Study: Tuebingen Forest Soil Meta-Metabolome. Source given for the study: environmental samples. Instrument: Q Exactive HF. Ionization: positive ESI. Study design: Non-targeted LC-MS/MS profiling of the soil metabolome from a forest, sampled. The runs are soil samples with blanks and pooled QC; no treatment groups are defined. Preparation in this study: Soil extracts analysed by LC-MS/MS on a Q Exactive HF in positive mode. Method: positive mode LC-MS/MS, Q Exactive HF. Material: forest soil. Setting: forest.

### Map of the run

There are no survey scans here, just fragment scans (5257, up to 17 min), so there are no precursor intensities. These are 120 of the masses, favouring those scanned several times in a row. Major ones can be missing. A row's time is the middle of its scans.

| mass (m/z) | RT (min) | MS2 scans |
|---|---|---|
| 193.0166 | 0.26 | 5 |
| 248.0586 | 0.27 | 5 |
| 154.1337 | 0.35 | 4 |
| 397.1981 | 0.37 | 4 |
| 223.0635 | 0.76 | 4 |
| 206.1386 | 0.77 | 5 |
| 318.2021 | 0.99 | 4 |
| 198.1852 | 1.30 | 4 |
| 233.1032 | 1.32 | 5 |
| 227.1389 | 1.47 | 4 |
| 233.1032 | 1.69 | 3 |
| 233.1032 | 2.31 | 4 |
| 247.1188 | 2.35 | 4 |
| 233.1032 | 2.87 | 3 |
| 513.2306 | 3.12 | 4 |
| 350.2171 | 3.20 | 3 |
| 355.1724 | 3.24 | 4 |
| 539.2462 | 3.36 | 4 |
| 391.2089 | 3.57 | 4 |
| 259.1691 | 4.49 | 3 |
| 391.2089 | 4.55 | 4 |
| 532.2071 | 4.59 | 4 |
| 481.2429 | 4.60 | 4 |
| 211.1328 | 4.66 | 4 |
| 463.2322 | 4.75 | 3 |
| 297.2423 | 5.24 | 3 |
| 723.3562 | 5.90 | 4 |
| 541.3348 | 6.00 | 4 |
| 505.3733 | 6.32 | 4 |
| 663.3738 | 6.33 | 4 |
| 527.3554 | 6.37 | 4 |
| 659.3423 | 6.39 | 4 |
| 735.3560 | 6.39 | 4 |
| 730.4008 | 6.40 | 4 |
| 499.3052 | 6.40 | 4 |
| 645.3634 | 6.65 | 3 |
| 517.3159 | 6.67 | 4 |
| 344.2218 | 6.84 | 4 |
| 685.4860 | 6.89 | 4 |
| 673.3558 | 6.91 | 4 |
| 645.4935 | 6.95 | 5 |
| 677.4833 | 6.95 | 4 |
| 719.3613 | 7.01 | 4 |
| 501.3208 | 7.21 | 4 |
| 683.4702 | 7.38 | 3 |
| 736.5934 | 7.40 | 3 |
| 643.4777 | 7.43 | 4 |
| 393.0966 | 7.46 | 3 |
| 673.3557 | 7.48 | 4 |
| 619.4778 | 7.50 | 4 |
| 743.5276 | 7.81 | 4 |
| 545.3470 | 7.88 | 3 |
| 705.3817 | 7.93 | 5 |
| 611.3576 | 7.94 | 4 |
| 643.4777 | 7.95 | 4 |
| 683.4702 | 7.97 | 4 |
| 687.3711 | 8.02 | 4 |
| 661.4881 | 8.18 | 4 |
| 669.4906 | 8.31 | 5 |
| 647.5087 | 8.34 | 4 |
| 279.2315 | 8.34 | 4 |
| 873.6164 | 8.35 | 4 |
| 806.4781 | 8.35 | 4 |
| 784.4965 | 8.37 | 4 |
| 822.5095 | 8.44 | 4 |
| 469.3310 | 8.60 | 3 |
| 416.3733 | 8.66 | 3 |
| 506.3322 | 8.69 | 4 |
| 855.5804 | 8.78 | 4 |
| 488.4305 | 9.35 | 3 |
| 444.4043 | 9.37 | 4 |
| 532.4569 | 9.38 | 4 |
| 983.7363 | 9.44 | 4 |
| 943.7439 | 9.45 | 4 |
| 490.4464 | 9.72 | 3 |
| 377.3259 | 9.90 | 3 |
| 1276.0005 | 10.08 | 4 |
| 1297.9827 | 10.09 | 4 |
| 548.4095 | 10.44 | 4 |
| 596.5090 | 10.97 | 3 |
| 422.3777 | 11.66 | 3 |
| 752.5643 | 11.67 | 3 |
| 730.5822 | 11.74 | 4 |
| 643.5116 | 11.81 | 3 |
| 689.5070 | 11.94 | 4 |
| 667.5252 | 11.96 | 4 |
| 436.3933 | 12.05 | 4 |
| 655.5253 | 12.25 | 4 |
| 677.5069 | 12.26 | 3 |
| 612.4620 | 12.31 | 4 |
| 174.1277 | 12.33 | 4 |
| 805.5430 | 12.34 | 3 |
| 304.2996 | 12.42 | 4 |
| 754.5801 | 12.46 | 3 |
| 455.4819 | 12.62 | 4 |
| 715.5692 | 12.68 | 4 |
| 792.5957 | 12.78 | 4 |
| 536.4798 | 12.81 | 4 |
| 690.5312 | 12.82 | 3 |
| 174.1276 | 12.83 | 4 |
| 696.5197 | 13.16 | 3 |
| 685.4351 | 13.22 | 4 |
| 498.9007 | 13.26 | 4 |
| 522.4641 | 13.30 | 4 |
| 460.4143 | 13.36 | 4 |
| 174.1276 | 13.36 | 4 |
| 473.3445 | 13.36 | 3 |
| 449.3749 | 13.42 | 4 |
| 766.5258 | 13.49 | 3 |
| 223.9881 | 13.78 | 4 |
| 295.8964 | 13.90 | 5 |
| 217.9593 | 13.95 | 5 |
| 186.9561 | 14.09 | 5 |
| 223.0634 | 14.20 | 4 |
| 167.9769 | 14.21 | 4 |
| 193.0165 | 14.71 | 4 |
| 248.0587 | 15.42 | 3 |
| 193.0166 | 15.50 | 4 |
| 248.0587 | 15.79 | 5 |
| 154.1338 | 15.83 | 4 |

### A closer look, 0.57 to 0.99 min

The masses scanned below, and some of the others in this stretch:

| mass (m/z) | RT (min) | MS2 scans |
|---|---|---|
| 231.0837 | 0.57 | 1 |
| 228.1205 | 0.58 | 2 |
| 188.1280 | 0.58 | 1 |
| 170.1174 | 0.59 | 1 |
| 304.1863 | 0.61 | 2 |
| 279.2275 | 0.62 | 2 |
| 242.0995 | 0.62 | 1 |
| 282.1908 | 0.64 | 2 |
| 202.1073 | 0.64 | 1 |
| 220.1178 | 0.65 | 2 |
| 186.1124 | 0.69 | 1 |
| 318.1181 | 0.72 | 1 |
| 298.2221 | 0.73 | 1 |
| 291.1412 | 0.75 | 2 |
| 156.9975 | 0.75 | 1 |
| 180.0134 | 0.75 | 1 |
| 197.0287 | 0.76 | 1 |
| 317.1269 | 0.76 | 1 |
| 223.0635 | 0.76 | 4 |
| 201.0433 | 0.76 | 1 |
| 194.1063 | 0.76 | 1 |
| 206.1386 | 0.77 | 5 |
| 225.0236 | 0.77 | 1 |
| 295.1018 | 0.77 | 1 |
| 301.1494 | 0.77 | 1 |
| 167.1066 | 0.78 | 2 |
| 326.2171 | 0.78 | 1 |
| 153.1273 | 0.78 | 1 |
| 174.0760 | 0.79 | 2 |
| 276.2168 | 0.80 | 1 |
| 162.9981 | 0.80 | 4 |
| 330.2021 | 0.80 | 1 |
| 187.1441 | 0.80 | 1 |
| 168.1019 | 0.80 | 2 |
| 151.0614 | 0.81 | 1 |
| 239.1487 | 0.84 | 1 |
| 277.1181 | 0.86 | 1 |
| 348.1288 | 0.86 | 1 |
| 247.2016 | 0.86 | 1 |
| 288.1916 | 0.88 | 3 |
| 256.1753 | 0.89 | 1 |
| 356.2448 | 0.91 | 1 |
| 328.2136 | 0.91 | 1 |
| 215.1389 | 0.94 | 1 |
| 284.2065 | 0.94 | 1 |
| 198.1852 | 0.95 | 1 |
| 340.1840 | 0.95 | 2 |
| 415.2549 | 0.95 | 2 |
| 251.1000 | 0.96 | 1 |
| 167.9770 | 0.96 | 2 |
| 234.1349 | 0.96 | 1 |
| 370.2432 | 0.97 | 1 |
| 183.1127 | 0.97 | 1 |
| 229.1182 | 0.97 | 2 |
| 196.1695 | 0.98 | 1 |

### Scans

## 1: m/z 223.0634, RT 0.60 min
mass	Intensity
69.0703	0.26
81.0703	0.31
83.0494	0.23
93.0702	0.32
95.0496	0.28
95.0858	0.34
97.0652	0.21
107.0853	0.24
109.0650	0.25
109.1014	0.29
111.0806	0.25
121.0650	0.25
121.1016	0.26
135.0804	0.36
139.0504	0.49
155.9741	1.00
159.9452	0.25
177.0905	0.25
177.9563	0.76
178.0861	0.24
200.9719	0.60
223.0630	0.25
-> By mass alone: 135.0804 C9H11O+, 121.0650 C8H9O+, 111.0806 C7H11O+, 109.0650 C7H9O+, 107.0853 C8H11+, 97.0652 C6H9O+, 95.0858 C7H11+, 95.0496 C6H7O+, 93.0702 C7H9+, 83.0494 C5H7O+, 81.0703 C6H9+, 69.0703 C5H9+. No confident formula. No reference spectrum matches.

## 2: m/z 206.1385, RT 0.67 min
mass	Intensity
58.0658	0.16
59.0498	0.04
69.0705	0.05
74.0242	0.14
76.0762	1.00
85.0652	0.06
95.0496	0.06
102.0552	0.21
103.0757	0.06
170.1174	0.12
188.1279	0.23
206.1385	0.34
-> Level 2: Dexpanthenol | C9H19NO4 | [M+H]+ | CC(C)(CO)C(O)C(=O)NCCCO.
Annotated peaks:
  58.0658 C3H8N+ (C6H12O4 lost)
  59.0498 C3H7O+ (C6H13NO3 lost)
  69.0705 C5H9+ (C4H11NO4 lost)
  74.0242 C2H4NO2+ (C7H16O2 lost)
  76.0762 C3H10NO+ (C6H10O3 lost)
  85.0652 C5H9O+ (C4H11NO3 lost)
  95.0496 C6H7O+
  102.0552 C4H8NO2+ (C5H12O2 lost)
  103.0757 C5H11O2+ (C4H9NO2 lost)
  170.1174 C9H16NO2+ (2 H2O lost)
  188.1279 C9H18NO3+ (H2O lost)
  206.1385 C9H20NO4+ precursor

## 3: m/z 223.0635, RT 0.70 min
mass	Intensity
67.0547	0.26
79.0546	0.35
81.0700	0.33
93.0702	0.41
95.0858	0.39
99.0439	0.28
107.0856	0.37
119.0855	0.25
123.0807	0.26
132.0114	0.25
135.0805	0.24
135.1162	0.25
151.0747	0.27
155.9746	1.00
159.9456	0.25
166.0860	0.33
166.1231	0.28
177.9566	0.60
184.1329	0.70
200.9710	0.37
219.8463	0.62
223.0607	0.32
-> By mass alone: 135.0805 C9H11O+, 119.0855 C9H11+, 107.0856 C8H11+, 99.0439 C5H7O2+, 95.0858 C7H11+, 93.0702 C7H9+, 81.0700 C6H9+, 79.0546 C6H7+, 67.0547 C5H7+. No confident formula. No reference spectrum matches.

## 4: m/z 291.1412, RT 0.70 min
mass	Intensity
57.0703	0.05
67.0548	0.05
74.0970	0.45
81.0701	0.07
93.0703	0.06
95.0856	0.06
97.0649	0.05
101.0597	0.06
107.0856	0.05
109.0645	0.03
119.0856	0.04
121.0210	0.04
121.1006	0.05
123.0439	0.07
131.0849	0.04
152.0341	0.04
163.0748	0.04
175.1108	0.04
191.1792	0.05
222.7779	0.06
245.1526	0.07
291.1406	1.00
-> By mass alone: 123.0439 C7H7O2+, 119.0856 C9H11+, 109.0645 C7H9O+, 107.0856 C8H11+, 101.0597 C5H9O2+, 97.0649 C6H9O+, 95.0856 C7H11+, 93.0703 C7H9+, 81.0701 C6H9+, 74.0970 C4H12N+, 57.0703 C4H9+. No confident formula. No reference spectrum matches.

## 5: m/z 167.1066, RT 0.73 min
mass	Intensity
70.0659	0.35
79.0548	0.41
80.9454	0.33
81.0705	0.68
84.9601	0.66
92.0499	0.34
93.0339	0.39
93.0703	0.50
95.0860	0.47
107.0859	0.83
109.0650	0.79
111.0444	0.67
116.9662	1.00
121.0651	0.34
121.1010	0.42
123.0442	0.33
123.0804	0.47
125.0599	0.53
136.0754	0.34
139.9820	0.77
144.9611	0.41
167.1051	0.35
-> Precursor loses C3H6 to 125.0599, C2H6O to 121.0651, C4H8 to 111.0444, C2H4O2 to 107.0859. By mass alone: 136.0754 C8H10NO+, 125.0599 C7H9O2+, 123.0804 C8H11O+, 123.0442 C7H7O2+, 121.0651 C8H9O+, 111.0444 C6H7O2+, 109.0650 C7H9O+, 107.0859 C8H11+, 95.0860 C7H11+, 93.0703 C7H9+, 93.0339 C6H5O+, 92.0499 C6H6N+. No confident formula. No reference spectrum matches.

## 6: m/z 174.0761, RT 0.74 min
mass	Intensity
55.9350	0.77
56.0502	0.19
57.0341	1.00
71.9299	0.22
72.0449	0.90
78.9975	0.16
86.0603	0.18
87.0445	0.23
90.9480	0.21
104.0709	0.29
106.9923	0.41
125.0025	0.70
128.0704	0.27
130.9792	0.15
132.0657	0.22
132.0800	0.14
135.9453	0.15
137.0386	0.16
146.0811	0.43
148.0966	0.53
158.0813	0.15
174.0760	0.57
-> Tentative composition C7H12NO4+.

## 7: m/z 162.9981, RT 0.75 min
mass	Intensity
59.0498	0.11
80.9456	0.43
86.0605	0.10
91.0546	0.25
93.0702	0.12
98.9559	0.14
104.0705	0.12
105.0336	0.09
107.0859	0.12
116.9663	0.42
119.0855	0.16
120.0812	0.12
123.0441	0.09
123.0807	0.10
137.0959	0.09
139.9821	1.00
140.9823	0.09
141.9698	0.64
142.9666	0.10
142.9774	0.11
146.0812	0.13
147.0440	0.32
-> Reads as inorganic or metal-containing ion. This scan alone may not settle the call.

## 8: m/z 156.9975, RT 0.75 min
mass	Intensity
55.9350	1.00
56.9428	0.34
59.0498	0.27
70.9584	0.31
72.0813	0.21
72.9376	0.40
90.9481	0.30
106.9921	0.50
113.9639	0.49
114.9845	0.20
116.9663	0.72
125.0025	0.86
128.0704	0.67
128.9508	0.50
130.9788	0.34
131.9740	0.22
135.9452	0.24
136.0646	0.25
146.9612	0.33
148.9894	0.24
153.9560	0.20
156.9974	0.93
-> No confident formula. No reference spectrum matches.

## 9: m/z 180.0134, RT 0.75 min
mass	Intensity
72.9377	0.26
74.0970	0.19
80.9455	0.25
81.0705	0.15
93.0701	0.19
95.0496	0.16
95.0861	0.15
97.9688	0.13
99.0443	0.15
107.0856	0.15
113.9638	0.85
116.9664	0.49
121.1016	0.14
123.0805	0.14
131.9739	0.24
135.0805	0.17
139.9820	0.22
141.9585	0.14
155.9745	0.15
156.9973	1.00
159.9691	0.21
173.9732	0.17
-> No confident formula. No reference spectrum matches.

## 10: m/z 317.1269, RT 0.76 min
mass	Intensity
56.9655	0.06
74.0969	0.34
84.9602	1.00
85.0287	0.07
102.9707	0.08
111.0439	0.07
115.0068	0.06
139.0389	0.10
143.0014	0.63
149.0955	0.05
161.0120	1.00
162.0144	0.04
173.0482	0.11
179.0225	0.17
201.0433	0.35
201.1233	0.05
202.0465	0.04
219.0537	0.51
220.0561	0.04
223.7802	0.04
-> Reads as calcium adduct ion (CaC13H25O6+).

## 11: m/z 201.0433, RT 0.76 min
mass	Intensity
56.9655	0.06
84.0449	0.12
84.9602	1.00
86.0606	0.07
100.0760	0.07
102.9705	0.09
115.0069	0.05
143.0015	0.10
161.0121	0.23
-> Reads as calcium adduct ion (CaC7H13O4+).

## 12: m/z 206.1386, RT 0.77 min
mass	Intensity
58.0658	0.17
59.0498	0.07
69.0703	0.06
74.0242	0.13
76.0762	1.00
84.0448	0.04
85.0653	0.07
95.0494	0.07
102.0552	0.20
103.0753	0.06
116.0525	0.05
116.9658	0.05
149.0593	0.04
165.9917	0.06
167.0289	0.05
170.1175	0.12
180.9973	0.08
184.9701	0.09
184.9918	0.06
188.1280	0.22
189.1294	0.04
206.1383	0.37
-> Tentative: Dexpanthenol (C9H19NO4, [M+H]+), CC(C)(CO)C(O)C(=O)NCCCO, or a close isomer. Class: Lipids and lipid-like molecules / Fatty Acyls.
Annotated peaks:
  58.0658 C3H8N+ (C6H12O4 lost)
  59.0498 C3H7O+ (C6H13NO3 lost)
  69.0703 C5H9+ (C4H11NO4 lost)
  74.0242 C2H4NO2+ (C7H16O2 lost)
  76.0762 C3H10NO+ (C6H10O3 lost)
  84.0448 C4H6NO+
  85.0653 C5H9O+ (C4H11NO3 lost)
  95.0494 C6H7O+
  102.0552 C4H8NO2+ (C5H12O2 lost)
  103.0753 C5H11O2+ (C4H9NO2 lost)
  170.1175 C9H16NO2+ (2 H2O lost)
  188.1280 C9H18NO3+ (H2O lost)
  206.1383 C9H20NO4+ precursor

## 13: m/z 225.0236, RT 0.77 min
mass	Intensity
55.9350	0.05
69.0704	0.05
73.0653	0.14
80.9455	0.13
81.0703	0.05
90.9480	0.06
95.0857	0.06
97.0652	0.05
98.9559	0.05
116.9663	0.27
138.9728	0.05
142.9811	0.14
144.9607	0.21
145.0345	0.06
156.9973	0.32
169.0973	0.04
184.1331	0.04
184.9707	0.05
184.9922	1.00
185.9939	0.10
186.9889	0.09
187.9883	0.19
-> No confident formula. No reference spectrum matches.

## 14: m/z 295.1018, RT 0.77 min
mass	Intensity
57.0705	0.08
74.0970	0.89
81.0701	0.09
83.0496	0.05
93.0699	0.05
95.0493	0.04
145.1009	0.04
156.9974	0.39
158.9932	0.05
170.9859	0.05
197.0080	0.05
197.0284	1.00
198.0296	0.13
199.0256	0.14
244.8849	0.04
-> By mass alone: 83.0496 C5H7O+, 81.0701 C6H9+, 74.0970 C4H12N+. No confident formula. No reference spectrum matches.

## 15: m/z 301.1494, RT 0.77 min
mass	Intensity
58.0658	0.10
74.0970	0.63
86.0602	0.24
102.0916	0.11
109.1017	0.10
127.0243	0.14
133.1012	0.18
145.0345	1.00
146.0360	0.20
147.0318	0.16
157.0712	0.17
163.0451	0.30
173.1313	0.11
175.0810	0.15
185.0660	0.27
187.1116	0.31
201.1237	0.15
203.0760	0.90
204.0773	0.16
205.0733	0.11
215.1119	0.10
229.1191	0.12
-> By mass alone: 102.0916 C5H12NO+, 86.0602 C4H8NO+. No confident formula. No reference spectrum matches.

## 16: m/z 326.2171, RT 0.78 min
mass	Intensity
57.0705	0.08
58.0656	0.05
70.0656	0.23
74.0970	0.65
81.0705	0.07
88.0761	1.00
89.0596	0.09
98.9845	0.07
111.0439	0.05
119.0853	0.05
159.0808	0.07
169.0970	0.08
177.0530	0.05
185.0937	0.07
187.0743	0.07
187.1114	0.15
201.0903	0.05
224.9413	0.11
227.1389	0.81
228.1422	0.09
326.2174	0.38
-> By mass alone: 169.0970 C8H13N2O2+, 119.0853 C9H11+, 111.0439 C6H7O2+, 89.0596 C4H9O2+, 88.0761 C4H10NO+, 70.0656 C4H8N+, 58.0656 C3H8N+. No confident formula. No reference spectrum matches.

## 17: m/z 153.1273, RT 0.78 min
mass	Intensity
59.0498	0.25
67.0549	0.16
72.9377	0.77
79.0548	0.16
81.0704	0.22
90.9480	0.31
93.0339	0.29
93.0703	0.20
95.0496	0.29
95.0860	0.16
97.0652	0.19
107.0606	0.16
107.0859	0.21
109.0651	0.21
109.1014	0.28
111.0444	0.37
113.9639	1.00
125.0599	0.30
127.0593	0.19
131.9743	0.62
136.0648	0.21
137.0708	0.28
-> Ion formula C10H17O+; adduct and structure open. Much of the strong signal is not assigned to this ion.

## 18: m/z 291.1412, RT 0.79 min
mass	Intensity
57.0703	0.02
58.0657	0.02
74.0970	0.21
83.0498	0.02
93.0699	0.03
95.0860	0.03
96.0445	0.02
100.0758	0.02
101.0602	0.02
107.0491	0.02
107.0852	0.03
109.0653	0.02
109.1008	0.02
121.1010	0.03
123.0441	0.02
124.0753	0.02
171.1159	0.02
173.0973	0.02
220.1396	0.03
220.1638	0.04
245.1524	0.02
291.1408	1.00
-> By mass alone: 124.0753 C7H10NO+, 123.0441 C7H7O2+, 109.0653 C7H9O+, 107.0852 C8H11+, 107.0491 C7H7O+, 101.0602 C5H9O2+, 100.0758 C5H10NO+, 96.0445 C5H6NO+, 95.0860 C7H11+, 93.0699 C7H9+, 57.0703 C4H9+. No confident formula. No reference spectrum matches.

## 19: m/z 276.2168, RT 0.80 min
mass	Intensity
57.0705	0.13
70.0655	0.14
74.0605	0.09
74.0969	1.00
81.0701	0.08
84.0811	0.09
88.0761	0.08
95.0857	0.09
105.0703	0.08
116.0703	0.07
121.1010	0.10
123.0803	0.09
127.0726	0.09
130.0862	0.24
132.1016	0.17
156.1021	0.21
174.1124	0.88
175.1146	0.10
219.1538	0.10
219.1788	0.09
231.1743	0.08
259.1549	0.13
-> Likely formula C14H29NO4 ([M+H]+, ion C14H30NO4+).
Annotated peaks:
  57.0705 C4H9+
  70.0655 C4H8N+
  74.0605 C3H8NO+
  74.0969 C4H12N+
  81.0701 C6H9+
  84.0811 C5H10N+ (C9H20O4 lost)
  88.0761 C4H10NO+ (C10H20O3 lost)
  95.0857 C7H11+
  105.0703 C8H9+
  116.0703 C5H10NO2+ (C9H20O2 lost)
  123.0803 C8H11O+
  130.0862 C6H12NO2+ (C8H18O2 lost)
  132.1016 C6H14NO2+ (C8H16O2 lost)
  174.1124 C8H16NO3+ (C6H14O lost)

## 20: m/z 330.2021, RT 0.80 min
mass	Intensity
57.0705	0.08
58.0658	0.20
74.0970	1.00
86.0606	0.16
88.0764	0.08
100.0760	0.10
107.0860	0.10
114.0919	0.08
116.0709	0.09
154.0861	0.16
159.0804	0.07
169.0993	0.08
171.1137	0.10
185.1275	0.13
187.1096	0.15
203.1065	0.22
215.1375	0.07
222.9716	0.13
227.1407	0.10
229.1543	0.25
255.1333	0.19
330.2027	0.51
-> Tentative composition C15H28N3O5+. This spectrum alone may not be enough to confirm it.
Annotated peaks:
  57.0705 C4H9+
  58.0658 C3H8N+
  74.0970 C4H12N+
  86.0606 C4H8NO+
  88.0764 C4H10NO+
  100.0760 C5H10NO+
  107.0860 C8H11+
  114.0919 C6H12NO+
  116.0709 C5H10NO2+
  154.0861 C8H12NO2+ (C7H16N2O3 lost)
  159.0804 C11H11O+
  171.1137 C8H15N2O2+ (C7H13NO3 lost)
  203.1065 C13H15O2+
  229.1543 C11H21N2O3+ (C4H7NO2 lost)
  255.1333 C12H19N2O4+ (C3H9NO lost)
  330.2027 C15H28N3O5+ precursor

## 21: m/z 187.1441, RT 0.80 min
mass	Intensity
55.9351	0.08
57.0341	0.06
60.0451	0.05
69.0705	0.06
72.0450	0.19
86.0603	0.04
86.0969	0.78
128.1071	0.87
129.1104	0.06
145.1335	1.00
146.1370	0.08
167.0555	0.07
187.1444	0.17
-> N-(5-acetamidopentyl)acetamide, C9H18N2O2, [M+H]+, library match (level 2). SMILES C(CCCCNC(C)=O)NC(C)=O. Class: Carboxylic acids and derivatives.
Annotated peaks:
  60.0451 C2H6NO+ (C7H13NO lost)
  69.0705 C5H9+ (C4H10N2O2 lost)
  72.0450 C3H6NO+ (C6H13NO lost)
  86.0969 C5H12N+ (C4H7NO2 lost)
  128.1071 C7H14NO+ (C2H5NO lost)
  145.1335 C7H17N2O+ (C2H2O lost)
  187.1444 C9H19N2O2+ precursor

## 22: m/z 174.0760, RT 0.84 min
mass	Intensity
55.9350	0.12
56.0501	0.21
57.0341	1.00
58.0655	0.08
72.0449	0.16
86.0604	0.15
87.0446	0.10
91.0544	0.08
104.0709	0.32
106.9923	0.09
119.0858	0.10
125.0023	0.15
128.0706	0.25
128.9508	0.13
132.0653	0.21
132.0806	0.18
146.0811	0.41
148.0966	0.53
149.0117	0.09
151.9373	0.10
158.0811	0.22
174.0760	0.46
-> Ion formula C7H12NO4+; adduct and structure open.
Annotated peaks:
  56.0501 C3H6N+ (C4H6O4 lost)
  57.0341 C3H5O+ (C4H7NO3 lost)
  58.0655 C3H8N+ (C4H4O4 lost)
  72.0449 C3H6NO+ (C4H6O3 lost)
  86.0604 C4H8NO+ (C3H4O3 lost)
  87.0446 C4H7O2+ (C3H5NO2 lost)
  104.0709 C4H10NO2+ (C3H2O2 lost)
  128.0706 C6H10NO2+ (CH2O2 lost)
  132.0653 C5H10NO3+ (C2H2O lost)
  146.0811 C6H12NO3+ (CO lost)
  174.0760 C7H12NO4+ precursor

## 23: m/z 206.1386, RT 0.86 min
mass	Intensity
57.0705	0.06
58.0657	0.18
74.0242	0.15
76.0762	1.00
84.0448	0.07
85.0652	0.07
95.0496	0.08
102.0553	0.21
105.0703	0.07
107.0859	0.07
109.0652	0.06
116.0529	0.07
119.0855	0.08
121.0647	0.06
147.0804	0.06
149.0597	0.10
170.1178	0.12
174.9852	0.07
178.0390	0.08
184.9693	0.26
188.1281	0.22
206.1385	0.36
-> Likely formula C9H19NO4 ([M+H]+, ion C9H20NO4+).
Annotated peaks:
  57.0705 C4H9+ (C5H11NO4 lost)
  58.0657 C3H8N+ (C6H12O4 lost)
  74.0242 C2H4NO2+ (C7H16O2 lost)
  76.0762 C3H10NO+ (C6H10O3 lost)
  84.0448 C4H6NO+
  85.0652 C5H9O+ (C4H11NO3 lost)
  95.0496 C6H7O+
  102.0553 C4H8NO2+ (C5H12O2 lost)
  105.0703 C8H9+
  107.0859 C8H11+
  109.0652 C7H9O+
  121.0647 C8H9O+
  170.1178 C9H16NO2+ (2 H2O lost)
  188.1281 C9H18NO3+ (H2O lost)
  206.1385 C9H20NO4+ precursor
Structure candidates for C9H19NO4 [M+H]+, most likely first:
  Dexpanthenol, CC(C)(CO)C(O)C(=O)NCCCO (0.47)
  CC(O)CNC(=O)C(O)C(C)(C)CO (in silico) (0.04)
  4,4-dihydroxy-N-(3-hydroxypropyl)-3,3-dimethylbutanamide, CC(C)(CC(=O)NCCCO)C(O)O (0.03)
  other (0.46)

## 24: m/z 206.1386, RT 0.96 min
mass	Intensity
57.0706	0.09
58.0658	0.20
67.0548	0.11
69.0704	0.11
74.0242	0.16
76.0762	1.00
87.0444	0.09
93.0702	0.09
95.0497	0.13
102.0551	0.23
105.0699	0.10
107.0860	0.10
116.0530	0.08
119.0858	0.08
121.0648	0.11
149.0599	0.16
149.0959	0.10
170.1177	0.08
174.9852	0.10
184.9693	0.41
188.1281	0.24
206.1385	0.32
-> Likely formula C9H19NO4 ([M+H]+, ion C9H20NO4+).
Annotated peaks:
  57.0706 C4H9+ (C5H11NO4 lost)
  58.0658 C3H8N+ (C6H12O4 lost)
  67.0548 C5H7+
  69.0704 C5H9+ (C4H11NO4 lost)
  74.0242 C2H4NO2+ (C7H16O2 lost)
  76.0762 C3H10NO+ (C6H10O3 lost)
  87.0444 C4H7O2+ (C5H13NO2 lost)
  93.0702 C7H9+
  95.0497 C6H7O+
  102.0551 C4H8NO2+ (C5H12O2 lost)
  105.0699 C8H9+
  107.0860 C8H11+
  121.0648 C8H9O+
  170.1177 C9H16NO2+ (2 H2O lost)
  188.1281 C9H18NO3+ (H2O lost)
  206.1385 C9H20NO4+ precursor
Structure candidates for C9H19NO4 [M+H]+, most likely first:
  Dexpanthenol, CC(C)(CO)C(O)C(=O)NCCCO (0.47)
  CC(O)CNC(=O)C(O)C(C)(C)CO (in silico) (0.04)
  4,4-dihydroxy-N-(3-hydroxypropyl)-3,3-dimethylbutanamide, CC(C)(CC(=O)NCCCO)C(O)O (0.03)
  other (0.46)

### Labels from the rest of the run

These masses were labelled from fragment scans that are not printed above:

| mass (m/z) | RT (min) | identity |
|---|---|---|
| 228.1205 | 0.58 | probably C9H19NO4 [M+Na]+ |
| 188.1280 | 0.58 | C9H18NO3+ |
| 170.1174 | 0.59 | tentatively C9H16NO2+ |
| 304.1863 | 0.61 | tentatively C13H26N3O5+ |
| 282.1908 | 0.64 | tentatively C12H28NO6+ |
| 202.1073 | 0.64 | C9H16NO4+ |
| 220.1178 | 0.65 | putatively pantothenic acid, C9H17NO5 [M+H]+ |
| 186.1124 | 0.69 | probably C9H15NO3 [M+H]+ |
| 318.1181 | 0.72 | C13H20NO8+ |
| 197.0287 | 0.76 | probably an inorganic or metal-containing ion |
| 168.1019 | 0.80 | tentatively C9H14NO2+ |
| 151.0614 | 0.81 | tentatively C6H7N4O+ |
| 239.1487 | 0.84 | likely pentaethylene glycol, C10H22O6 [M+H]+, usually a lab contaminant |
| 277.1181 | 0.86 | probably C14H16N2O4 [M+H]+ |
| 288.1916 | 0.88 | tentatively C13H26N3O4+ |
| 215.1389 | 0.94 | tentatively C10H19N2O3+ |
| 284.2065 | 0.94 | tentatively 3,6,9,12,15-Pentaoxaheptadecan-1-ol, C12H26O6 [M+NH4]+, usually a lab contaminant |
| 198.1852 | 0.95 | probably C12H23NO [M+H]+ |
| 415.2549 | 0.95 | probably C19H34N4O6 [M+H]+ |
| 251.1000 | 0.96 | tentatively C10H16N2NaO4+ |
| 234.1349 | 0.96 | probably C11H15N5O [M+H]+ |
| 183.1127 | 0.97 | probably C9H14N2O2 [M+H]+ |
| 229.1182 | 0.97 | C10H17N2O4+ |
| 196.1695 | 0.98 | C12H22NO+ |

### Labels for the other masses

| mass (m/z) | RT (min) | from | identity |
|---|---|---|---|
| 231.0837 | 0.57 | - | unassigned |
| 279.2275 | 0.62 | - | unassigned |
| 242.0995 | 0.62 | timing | probably [M+Na]+ of the molecule that gives 220.1178 (putatively pantothenic acid) |
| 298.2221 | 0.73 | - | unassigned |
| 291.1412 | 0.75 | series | probably a PEG-type polymer or detergent, in a series with steps of C2H4O |
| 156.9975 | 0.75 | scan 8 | unassigned |
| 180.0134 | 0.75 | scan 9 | unassigned |
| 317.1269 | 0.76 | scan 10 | probably a calcium adduct ion |
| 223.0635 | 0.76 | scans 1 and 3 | unassigned |
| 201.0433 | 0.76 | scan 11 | probably a calcium adduct ion |
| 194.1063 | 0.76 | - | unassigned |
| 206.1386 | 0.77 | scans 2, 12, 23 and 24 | putatively Dexpanthenol, C9H19NO4 [M+H]+ |
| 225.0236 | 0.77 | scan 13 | unassigned |
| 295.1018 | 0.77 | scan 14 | unassigned |
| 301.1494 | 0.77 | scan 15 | unassigned |
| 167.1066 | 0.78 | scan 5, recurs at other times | unassigned (perhaps background, or a peak's tail) |
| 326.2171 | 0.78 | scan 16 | unassigned |
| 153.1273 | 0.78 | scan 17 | probably C10H17O+ (the spectrum may be mixed) |
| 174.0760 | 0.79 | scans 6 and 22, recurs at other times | tentatively C7H12NO4+ (perhaps background, or a peak's tail) |
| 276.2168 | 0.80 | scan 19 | probably C14H29NO4 [M+H]+ |
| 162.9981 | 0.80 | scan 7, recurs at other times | probably an inorganic or metal-containing ion (perhaps background, or a peak's tail) |
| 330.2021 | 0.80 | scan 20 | tentatively C15H28N3O5+ |
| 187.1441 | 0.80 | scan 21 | putatively N-(5-acetamidopentyl)acetamide, C9H18N2O2 [M+H]+ |
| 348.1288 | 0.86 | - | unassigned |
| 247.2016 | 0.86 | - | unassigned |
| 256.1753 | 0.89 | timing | probably [M+NH4]+ of the molecule that gives 239.1487 (likely pentaethylene glycol), usually a lab contaminant |
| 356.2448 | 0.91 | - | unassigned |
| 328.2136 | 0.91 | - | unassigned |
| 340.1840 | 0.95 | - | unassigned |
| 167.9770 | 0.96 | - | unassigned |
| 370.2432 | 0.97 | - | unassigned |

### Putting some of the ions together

- At 0.65 min, 2 masses probably come from one molecule, putatively pantothenic acid (C9H17NO5): 220.1178 [M+H]+ and 242.0995 [M+Na]+.
- At 0.84 min, 2 masses probably come from one molecule, likely pentaethylene glycol (C10H22O6), usually a lab contaminant: 239.1487 [M+H]+ and 256.1753 [M+NH4]+.